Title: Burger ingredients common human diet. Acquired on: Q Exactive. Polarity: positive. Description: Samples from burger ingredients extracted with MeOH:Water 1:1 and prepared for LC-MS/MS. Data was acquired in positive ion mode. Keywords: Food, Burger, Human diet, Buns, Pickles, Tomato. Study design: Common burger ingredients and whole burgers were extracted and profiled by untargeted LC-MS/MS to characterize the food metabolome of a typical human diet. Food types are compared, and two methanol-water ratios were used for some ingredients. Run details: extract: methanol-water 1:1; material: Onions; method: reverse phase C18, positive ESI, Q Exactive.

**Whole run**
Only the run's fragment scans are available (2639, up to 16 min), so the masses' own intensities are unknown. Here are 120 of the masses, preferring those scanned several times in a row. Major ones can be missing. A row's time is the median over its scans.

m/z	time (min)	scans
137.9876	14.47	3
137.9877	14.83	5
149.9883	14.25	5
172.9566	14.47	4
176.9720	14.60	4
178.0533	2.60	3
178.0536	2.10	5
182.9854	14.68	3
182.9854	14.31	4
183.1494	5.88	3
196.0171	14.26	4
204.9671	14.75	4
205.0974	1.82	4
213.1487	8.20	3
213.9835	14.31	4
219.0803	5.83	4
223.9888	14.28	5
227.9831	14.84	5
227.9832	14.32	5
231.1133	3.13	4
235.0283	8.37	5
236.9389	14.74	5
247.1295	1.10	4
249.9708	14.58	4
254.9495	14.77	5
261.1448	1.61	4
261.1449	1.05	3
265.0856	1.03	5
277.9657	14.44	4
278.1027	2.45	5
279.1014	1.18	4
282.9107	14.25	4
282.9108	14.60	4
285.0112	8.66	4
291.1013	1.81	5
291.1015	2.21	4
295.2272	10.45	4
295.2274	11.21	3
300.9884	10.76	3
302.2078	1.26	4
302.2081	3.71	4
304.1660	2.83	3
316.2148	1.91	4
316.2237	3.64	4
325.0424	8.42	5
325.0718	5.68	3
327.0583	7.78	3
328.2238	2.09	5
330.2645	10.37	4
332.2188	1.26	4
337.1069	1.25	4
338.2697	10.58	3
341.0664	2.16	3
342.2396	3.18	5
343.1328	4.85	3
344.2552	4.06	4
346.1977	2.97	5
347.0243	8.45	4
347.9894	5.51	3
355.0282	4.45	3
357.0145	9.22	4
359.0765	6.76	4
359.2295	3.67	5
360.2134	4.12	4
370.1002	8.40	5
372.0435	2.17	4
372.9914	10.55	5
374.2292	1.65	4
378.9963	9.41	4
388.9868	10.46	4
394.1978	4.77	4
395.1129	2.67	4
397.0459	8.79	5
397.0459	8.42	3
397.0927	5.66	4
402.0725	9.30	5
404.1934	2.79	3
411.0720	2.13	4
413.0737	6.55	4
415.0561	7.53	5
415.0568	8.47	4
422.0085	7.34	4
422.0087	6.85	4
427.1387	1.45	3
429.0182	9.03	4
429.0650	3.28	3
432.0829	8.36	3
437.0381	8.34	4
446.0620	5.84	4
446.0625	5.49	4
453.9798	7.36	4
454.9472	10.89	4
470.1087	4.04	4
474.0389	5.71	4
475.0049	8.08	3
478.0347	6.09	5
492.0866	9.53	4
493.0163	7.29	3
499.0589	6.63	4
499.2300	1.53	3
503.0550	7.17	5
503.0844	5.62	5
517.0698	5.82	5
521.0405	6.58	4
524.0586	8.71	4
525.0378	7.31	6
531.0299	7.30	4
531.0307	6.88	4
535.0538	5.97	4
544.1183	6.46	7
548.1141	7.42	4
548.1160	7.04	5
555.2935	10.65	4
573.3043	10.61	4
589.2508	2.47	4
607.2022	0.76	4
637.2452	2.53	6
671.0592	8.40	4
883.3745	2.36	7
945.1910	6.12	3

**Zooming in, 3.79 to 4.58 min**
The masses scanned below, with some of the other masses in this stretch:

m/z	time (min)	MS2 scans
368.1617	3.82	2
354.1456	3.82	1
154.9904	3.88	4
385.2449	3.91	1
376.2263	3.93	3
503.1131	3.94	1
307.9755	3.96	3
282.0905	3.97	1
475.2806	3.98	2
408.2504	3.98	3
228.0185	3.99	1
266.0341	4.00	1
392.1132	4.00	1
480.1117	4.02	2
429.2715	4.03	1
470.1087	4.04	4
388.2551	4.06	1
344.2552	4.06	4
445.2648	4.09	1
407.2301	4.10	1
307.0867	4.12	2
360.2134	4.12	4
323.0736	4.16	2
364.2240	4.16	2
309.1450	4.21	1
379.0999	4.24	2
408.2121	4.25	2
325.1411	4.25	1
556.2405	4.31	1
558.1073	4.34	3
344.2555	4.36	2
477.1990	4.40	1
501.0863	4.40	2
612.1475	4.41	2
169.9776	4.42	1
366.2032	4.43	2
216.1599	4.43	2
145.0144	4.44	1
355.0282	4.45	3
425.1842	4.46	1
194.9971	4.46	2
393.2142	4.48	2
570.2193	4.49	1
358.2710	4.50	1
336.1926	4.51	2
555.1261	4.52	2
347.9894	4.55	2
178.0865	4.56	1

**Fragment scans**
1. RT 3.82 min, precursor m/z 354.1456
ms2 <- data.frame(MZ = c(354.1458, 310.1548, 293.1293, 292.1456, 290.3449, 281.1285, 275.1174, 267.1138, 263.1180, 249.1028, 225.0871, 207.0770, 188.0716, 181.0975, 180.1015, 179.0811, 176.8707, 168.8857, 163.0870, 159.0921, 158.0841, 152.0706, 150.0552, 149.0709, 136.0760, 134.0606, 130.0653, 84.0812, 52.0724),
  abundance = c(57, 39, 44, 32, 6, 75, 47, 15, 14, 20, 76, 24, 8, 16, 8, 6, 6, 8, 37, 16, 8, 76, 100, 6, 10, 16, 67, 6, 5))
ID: Likely formula C19H19N3O4 ([M+H]+, ion C19H20N3O4+).
Structure candidates for C19H19N3O4 [M+H]+, most likely first:
- Cc1ncc(CO)c(C2NC(C(=O)O)Cc3c2[nH]c2ccccc32)c1O: 46%
- Cc1ncc(CO)c(C=NC(Cc2c[nH]c3ccccc23)C(=O)O)c1O: 9%
- O=C(O)C1=CC(=CC=NC(Cc2c[nH]c3ccccc23)C(=O)O)CCN1: 3%
- something else: 42%
Peak formulas, by exact mass:
- 354.1458 C19H20N3O4+ precursor
- 310.1548 C18H20N3O2+ (loss of CO2)
- 293.1293 C18H17N2O2+ (loss of CH3NO2)
- 292.1456 C18H18N3O+ (loss of CH2O3)
- 281.1285 C17H17N2O2+ (loss of C2H3NO2)
- 275.1174 C18H15N2O+ (loss of CH5NO3)
- 267.1138 C16H15N2O2+ (loss of C3H5NO2)
- 263.1180 C17H15N2O+ (loss of C2H5NO3)
- 249.1028 C16H13N2O+
- 225.0871 C10H13N2O4+
- 207.0770 C10H11N2O3+
- 188.0716 C11H10NO2+
- 181.0975 C9H13N2O2+
- 180.1015 C10H14NO2+
- 179.0811 C9H11N2O2+
- 163.0870 C9H11N2O+
- 159.0921 C10H11N2+
- 152.0706 C8H10NO2+
- 150.0552 C8H8NO2+
- 149.0709 C8H9N2O+
- 136.0760 C8H10NO+
- 134.0606 C8H8NO+
- 130.0653 C9H8N+
- 84.0812 C5H10N+

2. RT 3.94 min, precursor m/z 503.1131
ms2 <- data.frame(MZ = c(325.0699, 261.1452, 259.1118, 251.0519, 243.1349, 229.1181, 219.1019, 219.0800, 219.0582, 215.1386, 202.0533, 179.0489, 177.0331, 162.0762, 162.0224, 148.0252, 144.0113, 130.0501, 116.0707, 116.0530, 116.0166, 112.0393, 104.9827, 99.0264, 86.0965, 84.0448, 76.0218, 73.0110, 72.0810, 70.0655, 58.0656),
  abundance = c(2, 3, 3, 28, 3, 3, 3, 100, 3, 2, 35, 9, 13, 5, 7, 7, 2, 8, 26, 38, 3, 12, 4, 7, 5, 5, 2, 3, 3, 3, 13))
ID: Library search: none. Tentative formulas, best first: C23H23N2O9S+ 0.17. Fragments with one fitting formula: 130.0501 C5H8NO3+, 116.0707 C5H10NO2+, 112.0393 C5H6NO2+, 58.0656 C3H8N+.

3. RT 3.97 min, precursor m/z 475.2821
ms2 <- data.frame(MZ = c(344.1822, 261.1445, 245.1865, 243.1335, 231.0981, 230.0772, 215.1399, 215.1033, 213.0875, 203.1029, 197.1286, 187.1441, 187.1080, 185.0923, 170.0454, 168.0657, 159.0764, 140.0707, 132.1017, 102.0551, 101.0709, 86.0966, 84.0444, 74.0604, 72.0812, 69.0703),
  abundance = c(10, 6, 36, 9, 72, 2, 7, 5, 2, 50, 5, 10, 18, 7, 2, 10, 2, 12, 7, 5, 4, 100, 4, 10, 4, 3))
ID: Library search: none. Tentative formulas, best first: C26H39N2O6+ 0.11. Fragments with one fitting formula: 168.0657 C8H10NO3+, 140.0707 C7H10NO2+, 132.1017 C6H14NO2+, 102.0551 C4H8NO2+, 86.0966 C5H12N+, 74.0604 C3H8NO+. Often a marker: 86.0966 (leucine or isoleucine immonium); isomers are possible.

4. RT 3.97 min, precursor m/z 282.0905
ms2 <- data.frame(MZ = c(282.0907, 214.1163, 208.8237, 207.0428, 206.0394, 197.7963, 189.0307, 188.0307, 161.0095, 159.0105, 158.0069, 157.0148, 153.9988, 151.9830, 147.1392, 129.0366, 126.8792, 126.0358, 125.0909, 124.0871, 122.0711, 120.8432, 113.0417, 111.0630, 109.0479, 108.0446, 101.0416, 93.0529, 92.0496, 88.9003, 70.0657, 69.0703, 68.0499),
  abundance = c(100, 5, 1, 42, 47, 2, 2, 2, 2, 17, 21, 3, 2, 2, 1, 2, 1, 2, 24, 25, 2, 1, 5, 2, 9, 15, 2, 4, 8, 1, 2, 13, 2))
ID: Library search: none. No confident formula. Fragments with one fitting formula: 124.0871 C6H10N3+, 108.0446 C6H6NO+, 92.0496 C6H6N+, 70.0657 C4H8N+, 69.0703 C5H9+.

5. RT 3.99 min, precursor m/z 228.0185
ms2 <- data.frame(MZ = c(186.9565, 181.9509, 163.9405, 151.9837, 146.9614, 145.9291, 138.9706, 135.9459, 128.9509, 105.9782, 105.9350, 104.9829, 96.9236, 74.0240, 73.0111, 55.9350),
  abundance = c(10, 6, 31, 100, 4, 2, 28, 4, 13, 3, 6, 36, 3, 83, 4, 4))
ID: Tentatively 2-amino-3-(propyltrisulfanyl)propanoic acid, CCCSSSCC(N)C(=O)O (C6H13NO2S3, [M+H]+).
Structure candidates for C6H13NO2S3 [M+H]+, most likely first:
- 2-amino-3-(propyltrisulfanyl)propanoic acid, CCCSSSCC(N)C(=O)O: 57%
- something else: 43%
Peak formulas, by exact mass:
- 151.9837 C3H6NO2S2+ (loss of C3H8S)
- 138.9706 C3H7S3+ (loss of C3H7NO2)
- 128.9509 CH5OS3+ (loss of C5H9NO)
- 104.9829 C3H5S2+
- 74.0240 C2H4NO2+
- 73.0111 C3H5S+

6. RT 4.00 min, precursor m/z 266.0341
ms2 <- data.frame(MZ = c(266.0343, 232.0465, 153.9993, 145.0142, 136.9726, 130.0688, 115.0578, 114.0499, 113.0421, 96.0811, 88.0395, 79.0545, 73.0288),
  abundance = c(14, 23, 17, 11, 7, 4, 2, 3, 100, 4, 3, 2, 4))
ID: Ion formula probably C9H16NO2S3+.
Peak formulas, by exact mass:
- 266.0343 C9H16NO2S3+ precursor
- 232.0465 C9H14NO2S2+ (loss of H2S)
- 153.9993 C3H8NO2S2+
- 145.0142 C6H9S2+
- 136.9726 C3H5O2S2+
- 113.0421 C6H9S+

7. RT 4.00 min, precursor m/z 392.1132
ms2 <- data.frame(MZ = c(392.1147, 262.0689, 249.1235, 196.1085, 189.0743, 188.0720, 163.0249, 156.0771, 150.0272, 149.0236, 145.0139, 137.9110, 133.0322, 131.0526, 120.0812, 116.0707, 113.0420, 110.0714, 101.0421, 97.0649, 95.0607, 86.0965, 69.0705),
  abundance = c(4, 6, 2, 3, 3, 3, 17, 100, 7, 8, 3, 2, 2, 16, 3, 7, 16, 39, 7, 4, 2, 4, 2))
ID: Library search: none. Tentative formulas, best first: C14H22N3O8S+ 0.13. Fragments with one fitting formula: 156.0771 C6H10N3O2+, 116.0707 C5H10NO2+, 110.0714 C5H8N3+. Often a marker: 110.0714 (histidine immonium); isomers are possible.

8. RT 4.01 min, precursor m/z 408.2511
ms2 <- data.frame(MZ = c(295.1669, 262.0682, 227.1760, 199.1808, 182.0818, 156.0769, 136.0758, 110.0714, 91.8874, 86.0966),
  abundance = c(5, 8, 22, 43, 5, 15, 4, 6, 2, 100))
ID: Tentatively Ile-Ile-Tyr, CCC(C)C(N)C(=O)NC(C(=O)NC(Cc1ccc(O)cc1)C(=O)O)C(C)CC or a related isomer (C21H33N3O5, [M+H]+).
Structure candidates for C21H33N3O5 [M+H]+, most likely first:
- Ile-Ile-Tyr, CCC(C)C(N)C(=O)NC(C(=O)NC(Cc1ccc(O)cc1)C(=O)O)C(C)CC: 14%
- Ile-Leu-Tyr, CCC(C)C(N)C(=O)NC(CC(C)C)C(=O)NC(Cc1ccc(O)cc1)C(=O)O: 8%
- Leu-Leu-Tyr, CC(C)CC(N)C(=O)NC(CC(C)C)C(=O)NC(Cc1ccc(O)cc1)C(=O)O: 6%
- Leu-Ile-Tyr, CCC(C)C(NC(=O)C(N)CC(C)C)C(=O)NC(Cc1ccc(O)cc1)C(=O)O: 6%
- something else: 66%
Peak formulas, by exact mass:
- 227.1760 C12H23N2O2+
- 199.1808 C11H23N2O+
- 182.0818 C9H12NO3+
- 156.0769 C6H10N3O2+
- 110.0714 C5H8N3+
- 86.0966 C5H12N+

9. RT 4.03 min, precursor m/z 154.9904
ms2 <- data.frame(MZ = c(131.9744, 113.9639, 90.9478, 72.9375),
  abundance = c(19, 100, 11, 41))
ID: Likely inorganic or metal-containing ion.

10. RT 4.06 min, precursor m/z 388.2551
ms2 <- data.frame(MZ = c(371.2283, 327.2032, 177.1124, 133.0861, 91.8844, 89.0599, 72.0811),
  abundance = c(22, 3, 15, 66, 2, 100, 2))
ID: [M+NH4]+ of C16H34O9, probably Octaethylene glycol, OCCOCCOCCOCCOCCOCCOCCOCCO. Likely class: Organooxygen compounds.
Structure candidates for C16H34O9 [M+NH4]+, most likely first:
- Octaethylene glycol, OCCOCCOCCOCCOCCOCCOCCOCCO: 90%
- something else: 10%
Peak formulas, by exact mass:
- 371.2283 C16H35O9+ (loss of NH3)
- 177.1124 C8H17O4+ (piece *CCOCCOCCOCCO)
- 133.0861 C6H13O3+ (piece *CCOCCOCCO)
- 89.0599 C4H9O2+ (piece *CCOCCO)

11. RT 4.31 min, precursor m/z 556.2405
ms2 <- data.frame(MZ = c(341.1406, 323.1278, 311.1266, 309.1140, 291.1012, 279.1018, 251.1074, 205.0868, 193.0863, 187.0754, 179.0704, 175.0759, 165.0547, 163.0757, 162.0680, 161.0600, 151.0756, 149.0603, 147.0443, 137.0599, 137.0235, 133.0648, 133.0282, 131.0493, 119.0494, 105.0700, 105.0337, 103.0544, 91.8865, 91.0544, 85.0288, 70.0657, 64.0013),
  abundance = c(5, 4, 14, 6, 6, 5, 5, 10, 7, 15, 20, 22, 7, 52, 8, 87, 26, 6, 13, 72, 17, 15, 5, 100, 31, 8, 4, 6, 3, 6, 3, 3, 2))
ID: Tentatively COc1cc(C(OC2OC(CO)C(O)C(O)C2O)C(CO)Oc2ccc(C=CCO)cc2OC)ccc1O or a related isomer (C26H34O12, [M+NH4]+).
Peak formulas, by exact mass:
- 291.1012 C19H15O3+
- 279.1018 C18H15O3+
- 251.1074 C17H15O2+
- 205.0868 C12H13O3+
- 193.0863 C11H13O3+
- 187.0754 C12H11O2+
- 179.0704 C10H11O3+
- 175.0759 C11H11O2+
- 165.0547 C9H9O3+
- 163.0757 C10H11O2+
- 161.0600 C10H9O2+
- 151.0756 C9H11O2+
- 149.0603 C9H9O2+
- 147.0443 C9H7O2+
- 137.0599 C8H9O2+
- 137.0235 C7H5O3+
- 133.0648 C9H9O+
- 133.0282 C8H5O2+
- 131.0493 C9H7O+
- 119.0494 C8H7O+
- 105.0700 C8H9+
- 105.0337 C7H5O+
- 103.0544 C8H7+
- 91.0544 C7H7+

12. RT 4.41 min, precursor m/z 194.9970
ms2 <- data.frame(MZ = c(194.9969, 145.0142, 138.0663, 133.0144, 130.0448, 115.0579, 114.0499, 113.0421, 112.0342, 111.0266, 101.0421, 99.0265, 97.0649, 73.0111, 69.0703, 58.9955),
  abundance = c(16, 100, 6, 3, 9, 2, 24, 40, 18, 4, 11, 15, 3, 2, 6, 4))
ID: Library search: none. No confident formula.

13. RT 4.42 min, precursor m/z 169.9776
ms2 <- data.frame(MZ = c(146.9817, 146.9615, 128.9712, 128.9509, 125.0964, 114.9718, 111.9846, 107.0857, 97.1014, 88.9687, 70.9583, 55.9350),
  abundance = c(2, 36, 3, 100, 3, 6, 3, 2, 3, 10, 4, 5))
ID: Likely inorganic or metal-containing ion.

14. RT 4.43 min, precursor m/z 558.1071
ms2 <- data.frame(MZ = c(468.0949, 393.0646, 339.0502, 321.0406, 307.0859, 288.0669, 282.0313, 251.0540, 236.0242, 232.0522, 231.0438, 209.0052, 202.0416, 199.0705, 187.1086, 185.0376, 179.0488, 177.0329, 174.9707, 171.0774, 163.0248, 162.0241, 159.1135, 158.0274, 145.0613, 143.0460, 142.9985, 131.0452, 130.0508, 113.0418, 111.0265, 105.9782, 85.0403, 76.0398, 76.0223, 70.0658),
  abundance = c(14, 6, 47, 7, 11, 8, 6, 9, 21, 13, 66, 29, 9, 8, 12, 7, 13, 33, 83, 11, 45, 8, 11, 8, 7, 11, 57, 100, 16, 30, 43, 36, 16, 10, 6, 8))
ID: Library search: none. No confident formula. Fragments with one fitting formula: 159.1135 C7H15N2O2+, 145.0613 C5H9N2O3+, 76.0398 C2H6NO2+.

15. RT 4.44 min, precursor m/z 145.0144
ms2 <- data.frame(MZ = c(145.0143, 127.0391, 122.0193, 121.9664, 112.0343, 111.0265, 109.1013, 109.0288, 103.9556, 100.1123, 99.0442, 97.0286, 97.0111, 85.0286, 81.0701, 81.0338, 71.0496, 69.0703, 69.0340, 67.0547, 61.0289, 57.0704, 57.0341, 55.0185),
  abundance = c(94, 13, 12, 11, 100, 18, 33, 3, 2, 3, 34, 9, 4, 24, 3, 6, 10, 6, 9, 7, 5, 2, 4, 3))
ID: Ion formula probably C6H9S2+. This spectrum alone may not be enough to confirm it.

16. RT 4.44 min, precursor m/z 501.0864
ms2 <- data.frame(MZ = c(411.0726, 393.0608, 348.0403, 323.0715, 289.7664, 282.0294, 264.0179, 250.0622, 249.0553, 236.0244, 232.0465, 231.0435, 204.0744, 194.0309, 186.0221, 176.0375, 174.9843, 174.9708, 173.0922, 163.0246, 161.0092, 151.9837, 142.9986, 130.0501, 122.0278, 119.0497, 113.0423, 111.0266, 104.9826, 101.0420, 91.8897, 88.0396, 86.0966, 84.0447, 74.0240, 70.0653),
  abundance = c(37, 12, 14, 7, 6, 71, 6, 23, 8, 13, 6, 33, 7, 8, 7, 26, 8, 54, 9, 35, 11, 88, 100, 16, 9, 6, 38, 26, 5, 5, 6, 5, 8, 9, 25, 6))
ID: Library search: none. No confident formula. Fragments with one fitting formula: 173.0922 C7H13N2O3+, 130.0501 C5H8NO3+, 88.0396 C3H6NO2+, 86.0966 C5H12N+, 84.0447 C4H6NO+, 74.0240 C2H4NO2+, 70.0653 C4H8N+.

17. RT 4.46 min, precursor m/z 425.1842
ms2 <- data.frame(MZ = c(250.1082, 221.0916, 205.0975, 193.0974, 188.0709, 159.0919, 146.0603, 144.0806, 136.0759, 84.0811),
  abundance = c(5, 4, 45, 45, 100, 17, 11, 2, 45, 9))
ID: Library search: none. Tentative formulas, best first: C20H30N2O6P+ 0.73; C25H26N2NaO3+ 0.10. Top candidate: [M+H]+ of C20H29N2O6P. Under C20H30N2O6P+: assigned ions: 205.0975 C11H13N2O2+, 193.0974 C10H13N2O2+, 188.0709 C11H10NO2+, 159.0919 C10H11N2+, 146.0603 C9H8NO+, 136.0759 C8H10NO+, 84.0811 C5H10N+.

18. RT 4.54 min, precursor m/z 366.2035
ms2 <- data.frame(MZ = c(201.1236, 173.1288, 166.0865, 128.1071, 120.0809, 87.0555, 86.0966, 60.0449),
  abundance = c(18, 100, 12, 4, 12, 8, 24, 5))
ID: Tentatively Ser-Leu-Phe, CC(C)CC(NC(=O)C(N)CO)C(=O)NC(Cc1ccccc1)C(=O)O or a related isomer (C18H27N3O5, [M+H]+).
Structure candidates for C18H27N3O5 [M+H]+, most likely first:
- Ser-Leu-Phe, CC(C)CC(NC(=O)C(N)CO)C(=O)NC(Cc1ccccc1)C(=O)O: 26%
- Ser-Ile-Phe, CCC(C)C(NC(=O)C(N)CO)C(=O)NC(Cc1ccccc1)C(=O)O: 7%
- something else: 67%
Peak formulas, by exact mass:
- 201.1236 C9H17N2O3+
- 173.1288 C8H17N2O2+
- 166.0865 C9H12NO2+
- 128.1071 C7H14NO+
- 120.0809 C8H10N+
- 87.0555 C3H7N2O+
- 86.0966 C5H12N+
- 60.0449 C2H6NO+

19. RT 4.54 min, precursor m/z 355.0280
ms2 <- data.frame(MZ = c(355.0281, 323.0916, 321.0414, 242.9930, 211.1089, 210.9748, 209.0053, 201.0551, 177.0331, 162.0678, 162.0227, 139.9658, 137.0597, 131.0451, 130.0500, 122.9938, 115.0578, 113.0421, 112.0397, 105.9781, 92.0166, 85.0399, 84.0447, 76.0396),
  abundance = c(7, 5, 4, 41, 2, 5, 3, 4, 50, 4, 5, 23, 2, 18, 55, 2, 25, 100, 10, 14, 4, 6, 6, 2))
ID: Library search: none. No confident formula. Fragments with one fitting formula: 130.0500 C5H8NO3+, 112.0397 C5H6NO2+, 85.0399 C3H5N2O+, 84.0447 C4H6NO+.

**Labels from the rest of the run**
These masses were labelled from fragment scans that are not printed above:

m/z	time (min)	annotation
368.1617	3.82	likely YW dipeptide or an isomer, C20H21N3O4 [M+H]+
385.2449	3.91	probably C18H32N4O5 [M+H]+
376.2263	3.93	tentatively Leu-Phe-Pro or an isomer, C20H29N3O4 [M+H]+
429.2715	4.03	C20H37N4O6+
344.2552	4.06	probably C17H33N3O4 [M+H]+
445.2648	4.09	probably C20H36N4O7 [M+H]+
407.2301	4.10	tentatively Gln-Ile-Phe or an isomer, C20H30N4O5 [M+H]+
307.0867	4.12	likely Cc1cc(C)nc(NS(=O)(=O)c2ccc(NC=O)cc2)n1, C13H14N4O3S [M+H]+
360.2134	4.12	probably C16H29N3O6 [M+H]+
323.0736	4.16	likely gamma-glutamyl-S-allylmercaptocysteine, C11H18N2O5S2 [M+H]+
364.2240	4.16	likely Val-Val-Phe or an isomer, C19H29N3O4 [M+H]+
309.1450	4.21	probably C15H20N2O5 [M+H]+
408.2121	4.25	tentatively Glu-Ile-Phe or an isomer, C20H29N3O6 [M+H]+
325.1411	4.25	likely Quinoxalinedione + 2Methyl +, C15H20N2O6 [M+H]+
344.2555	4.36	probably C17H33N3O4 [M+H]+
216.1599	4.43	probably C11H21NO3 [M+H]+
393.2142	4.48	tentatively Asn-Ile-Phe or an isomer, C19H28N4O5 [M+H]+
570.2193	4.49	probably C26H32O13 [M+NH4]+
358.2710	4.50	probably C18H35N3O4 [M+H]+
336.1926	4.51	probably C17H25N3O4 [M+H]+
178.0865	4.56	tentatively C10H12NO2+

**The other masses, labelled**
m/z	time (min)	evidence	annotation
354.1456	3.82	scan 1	probably C19H19N3O4 [M+H]+
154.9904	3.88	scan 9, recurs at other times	probably an inorganic or metal-containing ion (perhaps background, or a peak's tail)
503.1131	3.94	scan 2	not assigned
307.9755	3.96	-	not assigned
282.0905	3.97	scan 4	not assigned
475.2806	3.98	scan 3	not assigned
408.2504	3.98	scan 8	tentatively Ile-Ile-Tyr or an isomer, C21H33N3O5 [M+H]+
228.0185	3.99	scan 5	tentatively 2-amino-3-(propyltrisulfanyl)propanoic acid, C6H13NO2S3 [M+H]+
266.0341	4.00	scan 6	tentatively C9H16NO2S3+
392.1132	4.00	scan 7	not assigned
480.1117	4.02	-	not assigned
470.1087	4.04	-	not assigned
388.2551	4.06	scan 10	likely Octaethylene glycol, C16H34O9 [M+NH4]+, usually a lab contaminant
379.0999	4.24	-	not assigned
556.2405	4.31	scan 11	tentatively COc1cc(C(OC2OC(CO)C(O)C(O)C2O)C(CO)Oc2ccc(C=CCO)cc2OC)ccc1O or an isomer, C26H34O12 [M+NH4]+
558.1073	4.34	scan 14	not assigned
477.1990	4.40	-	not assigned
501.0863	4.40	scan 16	not assigned
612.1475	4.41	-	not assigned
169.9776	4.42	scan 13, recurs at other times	probably an inorganic or metal-containing ion (perhaps background, or a peak's tail)
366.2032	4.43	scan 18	tentatively Ser-Leu-Phe or an isomer, C18H27N3O5 [M+H]+
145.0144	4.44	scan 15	tentatively C6H9S2+
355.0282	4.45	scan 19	not assigned
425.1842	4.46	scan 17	not assigned
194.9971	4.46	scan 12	not assigned
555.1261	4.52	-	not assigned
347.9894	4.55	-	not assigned